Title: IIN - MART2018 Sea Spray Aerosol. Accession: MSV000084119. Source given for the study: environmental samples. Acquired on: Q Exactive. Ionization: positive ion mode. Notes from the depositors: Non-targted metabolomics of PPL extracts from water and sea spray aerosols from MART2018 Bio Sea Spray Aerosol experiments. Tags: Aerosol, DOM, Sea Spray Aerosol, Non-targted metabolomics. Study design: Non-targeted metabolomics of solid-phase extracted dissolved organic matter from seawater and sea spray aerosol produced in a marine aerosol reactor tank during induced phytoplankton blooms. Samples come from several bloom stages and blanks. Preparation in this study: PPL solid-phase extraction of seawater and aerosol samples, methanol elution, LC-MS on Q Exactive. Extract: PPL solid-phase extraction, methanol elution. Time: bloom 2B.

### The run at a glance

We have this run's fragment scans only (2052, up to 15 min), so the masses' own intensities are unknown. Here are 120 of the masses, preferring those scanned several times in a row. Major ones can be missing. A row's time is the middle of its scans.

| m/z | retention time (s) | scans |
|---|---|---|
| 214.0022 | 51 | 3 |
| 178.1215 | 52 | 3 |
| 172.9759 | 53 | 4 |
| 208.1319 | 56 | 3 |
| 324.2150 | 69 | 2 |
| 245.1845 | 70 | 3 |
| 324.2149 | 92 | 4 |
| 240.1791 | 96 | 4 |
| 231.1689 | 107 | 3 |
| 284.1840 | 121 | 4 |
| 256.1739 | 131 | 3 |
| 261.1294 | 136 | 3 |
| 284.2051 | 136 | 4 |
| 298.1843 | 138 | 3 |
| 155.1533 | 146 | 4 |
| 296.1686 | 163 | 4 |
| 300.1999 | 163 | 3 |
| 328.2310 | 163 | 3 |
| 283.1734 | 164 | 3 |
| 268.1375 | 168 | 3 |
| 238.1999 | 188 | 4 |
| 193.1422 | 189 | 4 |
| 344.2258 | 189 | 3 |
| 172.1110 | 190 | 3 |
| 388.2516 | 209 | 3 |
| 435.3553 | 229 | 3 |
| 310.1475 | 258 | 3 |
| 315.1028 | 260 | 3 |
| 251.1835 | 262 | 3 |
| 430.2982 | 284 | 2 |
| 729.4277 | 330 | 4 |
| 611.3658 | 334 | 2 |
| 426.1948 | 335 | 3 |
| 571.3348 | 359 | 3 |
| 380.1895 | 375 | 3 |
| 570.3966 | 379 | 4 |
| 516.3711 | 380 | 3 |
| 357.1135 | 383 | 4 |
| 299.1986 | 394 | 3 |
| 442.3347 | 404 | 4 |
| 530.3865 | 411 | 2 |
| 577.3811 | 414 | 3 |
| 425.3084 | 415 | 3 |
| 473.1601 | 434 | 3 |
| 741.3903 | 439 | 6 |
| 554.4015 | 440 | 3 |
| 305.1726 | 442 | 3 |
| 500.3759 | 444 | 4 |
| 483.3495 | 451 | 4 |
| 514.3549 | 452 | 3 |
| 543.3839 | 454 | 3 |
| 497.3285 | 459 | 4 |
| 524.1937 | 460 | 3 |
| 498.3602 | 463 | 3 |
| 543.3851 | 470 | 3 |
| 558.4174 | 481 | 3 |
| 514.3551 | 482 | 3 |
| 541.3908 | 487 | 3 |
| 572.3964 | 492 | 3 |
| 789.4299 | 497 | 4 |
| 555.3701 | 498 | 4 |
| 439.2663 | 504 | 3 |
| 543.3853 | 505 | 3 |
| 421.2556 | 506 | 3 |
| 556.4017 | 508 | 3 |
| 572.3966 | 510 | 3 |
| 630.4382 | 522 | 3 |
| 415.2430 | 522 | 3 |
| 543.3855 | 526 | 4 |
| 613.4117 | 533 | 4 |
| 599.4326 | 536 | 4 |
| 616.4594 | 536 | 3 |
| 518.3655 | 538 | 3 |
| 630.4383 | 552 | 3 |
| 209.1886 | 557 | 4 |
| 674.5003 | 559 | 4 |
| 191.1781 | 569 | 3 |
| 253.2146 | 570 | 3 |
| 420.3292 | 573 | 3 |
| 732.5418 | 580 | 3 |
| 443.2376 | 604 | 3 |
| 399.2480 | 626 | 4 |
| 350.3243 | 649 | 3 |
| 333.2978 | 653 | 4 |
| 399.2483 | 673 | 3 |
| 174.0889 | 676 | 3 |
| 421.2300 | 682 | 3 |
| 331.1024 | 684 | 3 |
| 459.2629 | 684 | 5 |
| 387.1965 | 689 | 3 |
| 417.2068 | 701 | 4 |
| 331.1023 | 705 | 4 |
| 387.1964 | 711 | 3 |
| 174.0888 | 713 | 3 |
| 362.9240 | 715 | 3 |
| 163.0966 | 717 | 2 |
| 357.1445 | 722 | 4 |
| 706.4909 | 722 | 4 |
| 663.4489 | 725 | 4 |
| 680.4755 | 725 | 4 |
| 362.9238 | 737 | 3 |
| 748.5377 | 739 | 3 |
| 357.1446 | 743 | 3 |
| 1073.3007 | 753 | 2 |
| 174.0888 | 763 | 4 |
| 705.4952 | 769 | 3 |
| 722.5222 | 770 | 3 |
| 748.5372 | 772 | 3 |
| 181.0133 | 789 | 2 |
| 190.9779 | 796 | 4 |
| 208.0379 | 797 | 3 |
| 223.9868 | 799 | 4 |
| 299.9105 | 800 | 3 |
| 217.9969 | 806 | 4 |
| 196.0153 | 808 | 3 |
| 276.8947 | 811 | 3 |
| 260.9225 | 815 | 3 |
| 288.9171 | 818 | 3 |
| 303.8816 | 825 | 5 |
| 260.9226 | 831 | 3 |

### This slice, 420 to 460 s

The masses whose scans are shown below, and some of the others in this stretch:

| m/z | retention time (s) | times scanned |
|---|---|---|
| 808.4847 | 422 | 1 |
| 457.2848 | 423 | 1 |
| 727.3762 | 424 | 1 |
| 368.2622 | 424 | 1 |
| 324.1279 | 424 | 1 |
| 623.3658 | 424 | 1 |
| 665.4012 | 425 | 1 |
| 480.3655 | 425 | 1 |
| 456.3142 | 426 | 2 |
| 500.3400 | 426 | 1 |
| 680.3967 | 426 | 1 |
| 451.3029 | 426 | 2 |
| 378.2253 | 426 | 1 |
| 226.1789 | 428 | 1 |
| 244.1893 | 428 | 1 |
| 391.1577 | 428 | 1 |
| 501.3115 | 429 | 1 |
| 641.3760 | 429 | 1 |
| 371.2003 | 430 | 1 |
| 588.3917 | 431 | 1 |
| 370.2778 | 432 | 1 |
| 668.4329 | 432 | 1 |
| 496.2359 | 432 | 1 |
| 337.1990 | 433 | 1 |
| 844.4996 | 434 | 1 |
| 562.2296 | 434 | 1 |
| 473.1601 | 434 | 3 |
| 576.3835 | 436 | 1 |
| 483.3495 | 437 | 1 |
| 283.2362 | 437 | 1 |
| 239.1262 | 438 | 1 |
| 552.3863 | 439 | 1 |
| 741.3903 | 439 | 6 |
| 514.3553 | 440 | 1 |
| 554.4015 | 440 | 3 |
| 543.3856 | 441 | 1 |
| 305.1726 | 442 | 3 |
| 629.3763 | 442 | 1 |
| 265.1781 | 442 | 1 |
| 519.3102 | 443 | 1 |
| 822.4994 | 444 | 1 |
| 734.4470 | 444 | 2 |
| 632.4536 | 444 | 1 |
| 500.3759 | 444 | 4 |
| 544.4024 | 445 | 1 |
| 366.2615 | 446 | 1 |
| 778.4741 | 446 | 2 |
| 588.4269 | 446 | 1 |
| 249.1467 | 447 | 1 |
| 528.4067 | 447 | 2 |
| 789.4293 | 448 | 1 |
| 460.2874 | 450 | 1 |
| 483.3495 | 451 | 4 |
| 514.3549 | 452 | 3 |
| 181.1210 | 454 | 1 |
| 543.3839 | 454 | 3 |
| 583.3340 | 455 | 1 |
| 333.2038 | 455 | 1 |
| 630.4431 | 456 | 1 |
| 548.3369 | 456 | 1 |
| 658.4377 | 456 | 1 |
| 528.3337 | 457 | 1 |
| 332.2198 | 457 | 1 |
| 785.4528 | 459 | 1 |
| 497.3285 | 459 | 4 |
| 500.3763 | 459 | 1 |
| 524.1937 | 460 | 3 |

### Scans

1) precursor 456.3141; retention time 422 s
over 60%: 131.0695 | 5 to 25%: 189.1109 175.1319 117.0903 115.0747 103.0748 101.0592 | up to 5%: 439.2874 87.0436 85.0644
Likely formula C21H42O9 ([M+NH4]+, ion C21H46NO9+). Likely class: Organooxygen compounds.
Chance of each structure for C21H42O9 [M+NH4]+: CC(O)COC(C)COC(C)COC(C)COC(C)COC(C)COC(C)C(=O)O (in silico) (19%); CC(O)COC(C)COC(C)COC(C)COC(C)COC(C)COCCC(=O)O (8%); something else (73%)

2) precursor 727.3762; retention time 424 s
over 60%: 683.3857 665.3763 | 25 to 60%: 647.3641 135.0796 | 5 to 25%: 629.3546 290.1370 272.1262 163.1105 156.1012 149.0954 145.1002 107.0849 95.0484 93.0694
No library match. Formula: undetermined. Losses from the precursor: CO2 to 683.3857. Fragments with one fitting formula: 163.1105 C11H15O+, 149.0954 C10H13O+, 135.0796 C9H11O+, 107.0849 C8H11+, 95.0484 C6H7O+.

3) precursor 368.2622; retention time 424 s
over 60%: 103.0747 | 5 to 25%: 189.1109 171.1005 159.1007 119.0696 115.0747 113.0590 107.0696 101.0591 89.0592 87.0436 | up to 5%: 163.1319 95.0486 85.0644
Likely formula C17H34O7 ([M+NH4]+, ion C17H38NO7+). Likely class: Organooxygen compounds.

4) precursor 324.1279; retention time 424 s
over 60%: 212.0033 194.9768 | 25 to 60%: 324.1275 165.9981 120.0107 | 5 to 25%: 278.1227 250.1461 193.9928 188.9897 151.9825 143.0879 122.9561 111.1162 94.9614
Likely formula C13H25NO4S2 ([M+H]+, ion C13H26NO4S2+).
Chance of each structure for C13H25NO4S2 [M+H]+: CCCCCCCCOC(=O)CSSCC(N)C(=O)O (in silico) (14%); CCCCC(CC)COC(=O)CSSCC(N)C(=O)O (in silico) (5%); something else (81%)

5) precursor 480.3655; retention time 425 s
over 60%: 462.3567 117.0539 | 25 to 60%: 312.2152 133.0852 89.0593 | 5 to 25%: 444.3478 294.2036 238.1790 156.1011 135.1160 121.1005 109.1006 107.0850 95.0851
Composition C28H50NO5+; not identified further.

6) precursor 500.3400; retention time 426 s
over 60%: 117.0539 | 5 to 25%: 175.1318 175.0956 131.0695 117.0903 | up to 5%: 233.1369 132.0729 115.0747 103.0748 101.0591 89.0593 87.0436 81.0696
Likely formula C23H46O10 ([M+NH4]+, ion C23H50NO10+). This scan alone may not settle the call.
Chance of each structure for C23H46O10 [M+NH4]+: CC(O)COC(C)COC(C)COC(C)COC(C)COC(C)COC(C)COCC(=O)O (in silico) (10%); CC(CO)OCC(C)OCC(C)OCC(C)OCC(C)OCC(C)OCC(C)OCC(=O)O (in silico) (4%); something else (86%)

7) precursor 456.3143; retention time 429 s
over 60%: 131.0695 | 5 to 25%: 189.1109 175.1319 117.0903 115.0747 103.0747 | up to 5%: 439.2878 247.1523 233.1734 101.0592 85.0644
Likely formula C21H42O9 ([M+NH4]+, ion C21H46NO9+). Likely class: Organooxygen compounds.
Chance of each structure for C21H42O9 [M+NH4]+: CC(O)COC(C)COC(C)COC(C)COC(C)COC(C)COC(C)C(=O)O (in silico) (19%); CC(O)COC(C)COC(C)COC(C)COC(C)COC(C)COCCC(=O)O (8%); something else (73%)

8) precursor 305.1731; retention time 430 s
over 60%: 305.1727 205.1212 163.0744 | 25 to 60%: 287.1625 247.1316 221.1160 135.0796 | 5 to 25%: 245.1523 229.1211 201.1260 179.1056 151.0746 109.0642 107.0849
Composition C18H25O4+; not identified further.

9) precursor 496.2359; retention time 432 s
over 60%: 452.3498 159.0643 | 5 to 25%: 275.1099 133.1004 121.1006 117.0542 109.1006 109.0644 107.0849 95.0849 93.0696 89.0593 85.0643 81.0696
Likely formula C21H34O12 ([M+NH4]+, ion C21H38NO12+).

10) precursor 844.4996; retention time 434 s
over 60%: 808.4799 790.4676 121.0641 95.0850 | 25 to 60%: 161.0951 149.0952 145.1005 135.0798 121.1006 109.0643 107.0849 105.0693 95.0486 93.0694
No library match. Formula: undetermined. Losses from the precursor: 2 H2O to 808.4799, 3 H2O to 790.4676. Fragments with one fitting formula: 121.1006 C9H13+, 121.0641 C8H9O+, 107.0849 C8H11+, 95.0850 C7H11+, 93.0694 C7H9+.

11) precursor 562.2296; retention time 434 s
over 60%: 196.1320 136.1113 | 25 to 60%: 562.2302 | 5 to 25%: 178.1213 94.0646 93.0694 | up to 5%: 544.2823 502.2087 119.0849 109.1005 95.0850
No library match. Tentative formulas, best first: C21H40NO16+ 0.76; C34H32N3O5+ 0.08. Fragments with one fitting formula: 136.1113 C9H14N+, 94.0646 C6H8N+, 93.0694 C7H9+.

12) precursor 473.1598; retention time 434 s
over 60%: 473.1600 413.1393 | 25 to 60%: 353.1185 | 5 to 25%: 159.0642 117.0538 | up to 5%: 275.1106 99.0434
Tentatively CC(=O)OCC(COC(C)=O)OCC(COC(COC(C)=O)COC(C)=O)OC(C)=O or a related isomer (C19H30O12, [M+Na]+). Likely class: Carboxylic acids and derivatives.
Chance of each structure for C19H30O12 [M+Na]+: CC(=O)OCC(COC(C)=O)OCC(COC(COC(C)=O)COC(C)=O)OC(C)=O (23%); CC(=O)OCC(COCC(COC(C)=O)OC(COC(C)=O)COC(C)=O)OC(C)=O (12%); CC(=O)OCC(COCC(COCC(COC(C)=O)OC(C)=O)OC(C)=O)OC(C)=O (in silico) (3%); CC(=O)OCC(COCC(COC(C)=O)OC(C)=O)OCC(COC(C)=O)OC(C)=O (in silico) (3%); something else (59%)

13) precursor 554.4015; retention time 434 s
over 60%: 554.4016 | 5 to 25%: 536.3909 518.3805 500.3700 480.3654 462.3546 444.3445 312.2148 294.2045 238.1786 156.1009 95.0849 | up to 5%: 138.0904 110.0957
Likely formula C31H55NO7 ([M+H]+, ion C31H56NO7+).

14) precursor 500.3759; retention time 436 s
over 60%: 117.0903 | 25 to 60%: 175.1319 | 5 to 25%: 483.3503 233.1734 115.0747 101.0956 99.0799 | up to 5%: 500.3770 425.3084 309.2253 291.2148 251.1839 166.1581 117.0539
[M+NH4]+ of C24H50O9, probably PPG (8), CC(O)COC(C)COC(C)COC(C)COC(C)COC(C)COC(C)COC(C)CO.
Chance of each structure for C24H50O9 [M+NH4]+: PPG (8), CC(O)COC(C)COC(C)COC(C)COC(C)COC(C)COC(C)COC(C)CO (77%); OCCCOCCCOCCCOCCCOCCCOCCCOCCCOCCCO (5%); CC(O)COC(C)COC(C)COC(C)COCC(C)OCC(C)OCC(C)OCC(C)O (4%); something else (14%)

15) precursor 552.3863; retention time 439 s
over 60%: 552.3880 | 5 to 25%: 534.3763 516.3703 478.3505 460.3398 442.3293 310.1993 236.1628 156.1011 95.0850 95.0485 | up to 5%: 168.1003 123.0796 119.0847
Composition C31H54NO7+; not identified further.

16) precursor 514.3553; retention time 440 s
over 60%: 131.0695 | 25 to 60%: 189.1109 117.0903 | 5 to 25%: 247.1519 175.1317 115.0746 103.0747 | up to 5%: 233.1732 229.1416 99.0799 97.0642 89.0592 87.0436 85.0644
Likely formula C24H48O10 ([M+NH4]+, ion C24H52NO10+).
Chance of each structure for C24H48O10 [M+NH4]+: CC(O)COC(C)COC(C)COC(C)COC(C)COC(C)COC(C)COC(C)C(=O)O (in silico) (12%); CC(O)COC(C)COC(C)COC(C)C(=O)OC(C)COC(C)COC(C)COC(C)CO (7%); CC(O)COC(C)COC(C)COC(C)COC(C)COC(C)COC(C)COCCC(=O)O (5%); something else (76%)

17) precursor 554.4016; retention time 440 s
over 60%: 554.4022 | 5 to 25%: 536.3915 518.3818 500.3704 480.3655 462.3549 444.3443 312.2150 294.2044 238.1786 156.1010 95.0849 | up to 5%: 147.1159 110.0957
Likely formula C31H55NO7 ([M+H]+, ion C31H56NO7+).

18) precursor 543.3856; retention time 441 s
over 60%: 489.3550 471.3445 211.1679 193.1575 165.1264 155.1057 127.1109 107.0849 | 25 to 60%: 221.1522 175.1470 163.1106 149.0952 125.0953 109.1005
Likely formula C30H54O8 ([M+H]+, ion C30H55O8+). Likely class: Prenol lipids.

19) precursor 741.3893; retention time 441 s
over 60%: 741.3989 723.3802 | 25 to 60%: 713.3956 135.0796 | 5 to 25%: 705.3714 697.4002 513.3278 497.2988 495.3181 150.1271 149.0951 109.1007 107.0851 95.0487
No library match. Tentative formulas, best first: C40H57N2O11+ 0.30. Losses from the precursor: H2O to 723.3802, CO to 713.3956, CO2 to 697.4002. Fragments with one fitting formula: 150.1271 C10H16N+, 149.0951 C10H13O+, 135.0796 C9H11O+, 107.0851 C8H11+, 95.0487 C6H7O+.

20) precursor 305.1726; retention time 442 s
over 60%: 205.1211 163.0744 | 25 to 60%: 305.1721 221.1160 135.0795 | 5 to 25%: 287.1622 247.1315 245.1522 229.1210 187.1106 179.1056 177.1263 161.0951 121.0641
Composition C18H25O4+; not identified further.

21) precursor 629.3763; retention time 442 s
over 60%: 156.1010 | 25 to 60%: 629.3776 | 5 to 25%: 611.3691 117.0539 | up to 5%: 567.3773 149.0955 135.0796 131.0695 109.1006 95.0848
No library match. Tentative formulas, best first: C35H53N2O8+ 0.77; C32H57N2O8S+ 0.21. The first would be C35H52N2O8 as [M+H]+. Fragments with one fitting formula: 156.1010 C8H14NO2+, 117.0539 C5H9O3+.

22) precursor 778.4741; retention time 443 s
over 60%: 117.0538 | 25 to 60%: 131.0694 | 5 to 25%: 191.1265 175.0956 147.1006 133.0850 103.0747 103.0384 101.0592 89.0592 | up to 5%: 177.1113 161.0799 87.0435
Likely formula C35H68O17 ([M+NH4]+, ion C35H72NO17+). Likely class: Carboxylic acids and derivatives.
Chance of each structure for C35H68O17 [M+NH4]+: COC(=O)CCOCCOCCOCCOCCOCCOCCOCCOCCOCCOCCOCCOCCOCCC(=O)OC(C)(C)C (29%); CCOC(=O)CCOCCOCCOCCOCCOCCOCCOCCOCCOCCOCCOCCOCCOCC(=O)OC(C)(C)C (15%); CCOC(=O)COCCOCCOCCOCCOCCOCCOCCOCCOCCOCCOCCOCCOCCC(=O)OC(C)(C)C (in silico) (4%); something else (52%)

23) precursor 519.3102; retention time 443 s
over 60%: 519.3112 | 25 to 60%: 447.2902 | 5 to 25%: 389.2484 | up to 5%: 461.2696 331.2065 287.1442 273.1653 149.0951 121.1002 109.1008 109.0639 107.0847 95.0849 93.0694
Appears at about the same time as scan 16, and together they fit one molecule, C24H48O10, as [M+NH4]+ there and [M+Na]+ here. So this ion is probably C24H48NaO10+.

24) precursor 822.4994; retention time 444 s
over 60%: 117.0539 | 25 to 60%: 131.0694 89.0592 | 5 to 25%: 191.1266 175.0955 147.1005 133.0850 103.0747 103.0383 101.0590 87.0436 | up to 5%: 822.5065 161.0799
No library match. Formula: undetermined. Fragments with one fitting formula: 133.0850 C6H13O3+, 131.0694 C6H11O3+, 117.0539 C5H9O3+, 103.0747 C5H11O2+, 89.0592 C4H9O2+.

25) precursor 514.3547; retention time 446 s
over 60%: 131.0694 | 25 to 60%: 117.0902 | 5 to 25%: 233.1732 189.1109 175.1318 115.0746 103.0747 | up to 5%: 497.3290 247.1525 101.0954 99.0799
Likely formula C24H48O10 ([M+NH4]+, ion C24H52NO10+).
Chance of each structure for C24H48O10 [M+NH4]+: CC(O)COC(C)COC(C)COC(C)COC(C)COC(C)COC(C)COC(C)C(=O)O (in silico) (12%); CC(O)COC(C)COC(C)COC(C)C(=O)OC(C)COC(C)COC(C)COC(C)CO (7%); CC(O)COC(C)COC(C)COC(C)COC(C)COC(C)COC(C)COCCC(=O)O (5%); something else (76%)

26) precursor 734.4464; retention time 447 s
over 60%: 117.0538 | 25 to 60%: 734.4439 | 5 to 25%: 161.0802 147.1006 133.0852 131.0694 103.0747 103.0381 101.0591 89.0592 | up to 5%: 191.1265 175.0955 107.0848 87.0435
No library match. Formula: undetermined. Fragments with one fitting formula: 133.0852 C6H13O3+, 131.0694 C6H11O3+, 117.0538 C5H9O3+, 103.0747 C5H11O2+, 89.0592 C4H9O2+.

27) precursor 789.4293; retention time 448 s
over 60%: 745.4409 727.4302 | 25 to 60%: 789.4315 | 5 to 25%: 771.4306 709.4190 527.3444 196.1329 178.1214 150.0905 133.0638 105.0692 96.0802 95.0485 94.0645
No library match. Formula: undetermined. Losses from the precursor: CO2 to 745.4409. Fragments with one fitting formula: 150.0905 C9H12NO+, 105.0692 C8H9+, 96.0802 C6H10N+, 95.0485 C6H7O+, 94.0645 C6H8N+.

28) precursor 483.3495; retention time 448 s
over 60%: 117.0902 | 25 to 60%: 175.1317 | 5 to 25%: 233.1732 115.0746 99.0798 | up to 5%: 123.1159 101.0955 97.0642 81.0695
[M+H]+ of C24H50O9; best candidate, uncertain: PPG (8), CC(O)COC(C)COC(C)COC(C)COC(C)COC(C)COC(C)COC(C)CO.
Chance of each structure for C24H50O9 [M+H]+: PPG (8), CC(O)COC(C)COC(C)COC(C)COC(C)COC(C)COC(C)COC(C)CO (63%); CC(O)COC(C)COC(C)COC(C)COCC(C)OCC(C)OCC(C)OCC(C)O (6%); OCCCOCCCOCCCOCCCOCCCOCCCOCCCOCCCO (6%); something else (25%)

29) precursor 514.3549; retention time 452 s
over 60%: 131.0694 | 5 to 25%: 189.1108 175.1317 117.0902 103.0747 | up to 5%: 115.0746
Likely formula C24H48O10 ([M+NH4]+, ion C24H52NO10+). Likely class: Organooxygen compounds.
Chance of each structure for C24H48O10 [M+NH4]+: CC(O)COC(C)COC(C)COC(C)COC(C)COC(C)COC(C)COC(C)C(=O)O (in silico) (13%); CC(O)COC(C)COC(C)COC(C)COC(C)COC(C)COC(C)COCCC(=O)O (10%); CC(O)COC(C)COC(C)COC(C)C(=O)OC(C)COC(C)COC(C)COC(C)CO (4%); something else (73%)

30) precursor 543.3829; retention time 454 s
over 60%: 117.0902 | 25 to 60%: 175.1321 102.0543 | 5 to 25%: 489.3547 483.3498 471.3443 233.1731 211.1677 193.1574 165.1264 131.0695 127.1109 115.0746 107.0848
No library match. Formula: undetermined. Fragments with one fitting formula: 165.1264 C11H17O+, 131.0695 C6H11O3+, 127.1109 C8H15O+, 117.0902 C6H13O2+, 102.0543 C4H8NO2+.

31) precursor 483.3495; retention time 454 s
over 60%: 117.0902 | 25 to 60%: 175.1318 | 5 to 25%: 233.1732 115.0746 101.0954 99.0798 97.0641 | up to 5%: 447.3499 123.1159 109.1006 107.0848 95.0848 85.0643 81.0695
Composition C24H51O9+; not identified further. Likely class: Organooxygen compounds.

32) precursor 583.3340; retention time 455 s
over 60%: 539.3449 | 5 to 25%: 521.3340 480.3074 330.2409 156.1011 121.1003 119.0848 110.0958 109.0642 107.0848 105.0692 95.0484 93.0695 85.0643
Likely formula C33H46N2O7 ([M+H]+, ion C33H47N2O7+).

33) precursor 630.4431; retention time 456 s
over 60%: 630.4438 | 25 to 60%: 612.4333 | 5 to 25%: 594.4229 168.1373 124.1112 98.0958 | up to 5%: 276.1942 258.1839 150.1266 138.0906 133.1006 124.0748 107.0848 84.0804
Likely formula C36H59N3O6 ([M+H]+, ion C36H60N3O6+).

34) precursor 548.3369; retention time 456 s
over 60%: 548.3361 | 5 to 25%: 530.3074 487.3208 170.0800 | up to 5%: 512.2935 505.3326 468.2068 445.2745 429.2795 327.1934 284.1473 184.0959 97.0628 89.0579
Tentative composition C27H50NO10+. This scan alone may not settle the call.

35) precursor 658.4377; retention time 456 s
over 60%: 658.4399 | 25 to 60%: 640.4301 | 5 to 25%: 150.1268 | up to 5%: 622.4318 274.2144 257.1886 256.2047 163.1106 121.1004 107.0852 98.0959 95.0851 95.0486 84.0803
Tentative composition C37H60N3O7+.

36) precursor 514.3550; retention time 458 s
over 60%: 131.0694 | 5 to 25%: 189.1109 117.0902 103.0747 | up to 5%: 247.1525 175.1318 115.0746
Likely formula C24H48O10 ([M+NH4]+, ion C24H52NO10+). Likely class: Organooxygen compounds.
Chance of each structure for C24H48O10 [M+NH4]+: CC(O)COC(C)COC(C)COC(C)COC(C)COC(C)COC(C)COC(C)C(=O)O (in silico) (13%); CC(O)COC(C)COC(C)COC(C)COC(C)COC(C)COC(C)COCCC(=O)O (10%); CC(O)COC(C)COC(C)COC(C)C(=O)OC(C)COC(C)COC(C)COC(C)CO (4%); something else (73%)

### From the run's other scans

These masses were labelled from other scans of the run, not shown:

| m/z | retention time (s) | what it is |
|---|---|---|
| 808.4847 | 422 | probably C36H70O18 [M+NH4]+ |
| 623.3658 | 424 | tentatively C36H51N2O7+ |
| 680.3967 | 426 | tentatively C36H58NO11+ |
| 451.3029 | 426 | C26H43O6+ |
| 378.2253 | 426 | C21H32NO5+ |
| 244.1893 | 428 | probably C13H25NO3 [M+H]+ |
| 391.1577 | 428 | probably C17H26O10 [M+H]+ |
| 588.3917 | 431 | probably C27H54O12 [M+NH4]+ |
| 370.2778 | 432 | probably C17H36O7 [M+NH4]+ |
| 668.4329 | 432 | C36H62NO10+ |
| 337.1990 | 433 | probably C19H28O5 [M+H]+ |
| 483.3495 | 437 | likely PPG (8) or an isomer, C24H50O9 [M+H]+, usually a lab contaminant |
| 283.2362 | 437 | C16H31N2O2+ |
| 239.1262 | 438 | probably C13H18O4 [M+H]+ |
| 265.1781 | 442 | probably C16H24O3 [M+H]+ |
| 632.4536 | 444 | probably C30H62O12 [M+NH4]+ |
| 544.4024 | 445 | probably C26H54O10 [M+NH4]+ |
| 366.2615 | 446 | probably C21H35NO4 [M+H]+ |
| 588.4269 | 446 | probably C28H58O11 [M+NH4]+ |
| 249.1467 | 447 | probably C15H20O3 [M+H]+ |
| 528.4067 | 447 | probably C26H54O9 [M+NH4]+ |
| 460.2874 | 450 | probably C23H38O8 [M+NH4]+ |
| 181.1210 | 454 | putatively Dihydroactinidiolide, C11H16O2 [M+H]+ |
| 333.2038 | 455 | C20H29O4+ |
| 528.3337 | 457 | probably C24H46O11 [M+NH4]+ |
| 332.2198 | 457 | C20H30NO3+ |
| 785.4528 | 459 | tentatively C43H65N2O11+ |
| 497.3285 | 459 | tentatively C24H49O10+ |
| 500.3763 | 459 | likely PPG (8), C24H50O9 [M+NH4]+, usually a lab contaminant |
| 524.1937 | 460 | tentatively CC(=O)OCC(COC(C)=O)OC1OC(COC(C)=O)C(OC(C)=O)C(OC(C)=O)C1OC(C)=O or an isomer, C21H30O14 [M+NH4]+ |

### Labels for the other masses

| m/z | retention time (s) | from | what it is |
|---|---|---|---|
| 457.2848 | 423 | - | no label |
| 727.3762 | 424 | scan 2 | no label |
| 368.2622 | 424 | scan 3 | probably C17H34O7 [M+NH4]+ |
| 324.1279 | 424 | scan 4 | probably C13H25NO4S2 [M+H]+ |
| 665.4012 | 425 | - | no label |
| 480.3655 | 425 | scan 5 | C28H50NO5+ |
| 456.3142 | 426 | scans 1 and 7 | probably C21H42O9 [M+NH4]+ |
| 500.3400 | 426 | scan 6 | probably C23H46O10 [M+NH4]+ |
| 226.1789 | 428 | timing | probably [M+H-H2O]+ of the molecule that gives 244.1893 (C13H25NO3) |
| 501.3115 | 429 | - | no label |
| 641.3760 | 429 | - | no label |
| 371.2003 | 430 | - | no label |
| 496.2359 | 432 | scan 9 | probably C21H34O12 [M+NH4]+ |
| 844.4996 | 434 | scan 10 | no label |
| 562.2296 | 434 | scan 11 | no label |
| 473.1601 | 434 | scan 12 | tentatively CC(=O)OCC(COC(C)=O)OCC(COC(COC(C)=O)COC(C)=O)OC(C)=O or an isomer, C19H30O12 [M+Na]+, usually a lab contaminant |
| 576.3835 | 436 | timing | probably [M+Na]+ of the molecule that gives 554.4015 (C31H55NO7) |
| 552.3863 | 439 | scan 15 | C31H54NO7+ |
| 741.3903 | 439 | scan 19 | no label |
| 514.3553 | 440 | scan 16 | probably C24H48O10 [M+NH4]+ |
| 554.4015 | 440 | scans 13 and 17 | probably C31H55NO7 [M+H]+ |
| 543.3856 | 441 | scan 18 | probably C30H54O8 [M+H]+ |
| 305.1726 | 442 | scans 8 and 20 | C18H25O4+ |
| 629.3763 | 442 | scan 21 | no label |
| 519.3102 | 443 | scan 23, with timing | probably [M+Na]+ of the molecule that gives 514.3553 (C24H48O10) |
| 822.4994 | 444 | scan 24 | no label |
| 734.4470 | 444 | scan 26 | no label |
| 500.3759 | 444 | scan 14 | likely PPG (8), C24H50O9 [M+NH4]+, usually a lab contaminant |
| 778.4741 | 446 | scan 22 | probably C35H68O17 [M+NH4]+ |
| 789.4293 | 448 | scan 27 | no label |
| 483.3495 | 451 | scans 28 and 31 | tentatively PPG (8), C24H50O9 [M+H]+, usually a lab contaminant |
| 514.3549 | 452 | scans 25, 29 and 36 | probably C24H48O10 [M+NH4]+ |
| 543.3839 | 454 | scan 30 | no label |
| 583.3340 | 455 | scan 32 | probably C33H46N2O7 [M+H]+ |
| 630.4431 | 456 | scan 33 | probably C36H59N3O6 [M+H]+ |
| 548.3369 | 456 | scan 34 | tentatively C27H50NO10+ |
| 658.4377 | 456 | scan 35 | tentatively C37H60N3O7+ |

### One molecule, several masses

- At 428 s, 2 masses probably come from one molecule, C13H25NO3: 244.1893 [M+H]+ and 226.1789 [M+H-H2O]+.
- At 440 s, 2 masses probably come from one molecule, C24H48O10: 514.3553 [M+NH4]+ and 519.3102 [M+Na]+.
- At 440 s, 2 masses probably come from one molecule, C31H55NO7: 554.4015 [M+H]+ and 576.3835 [M+Na]+.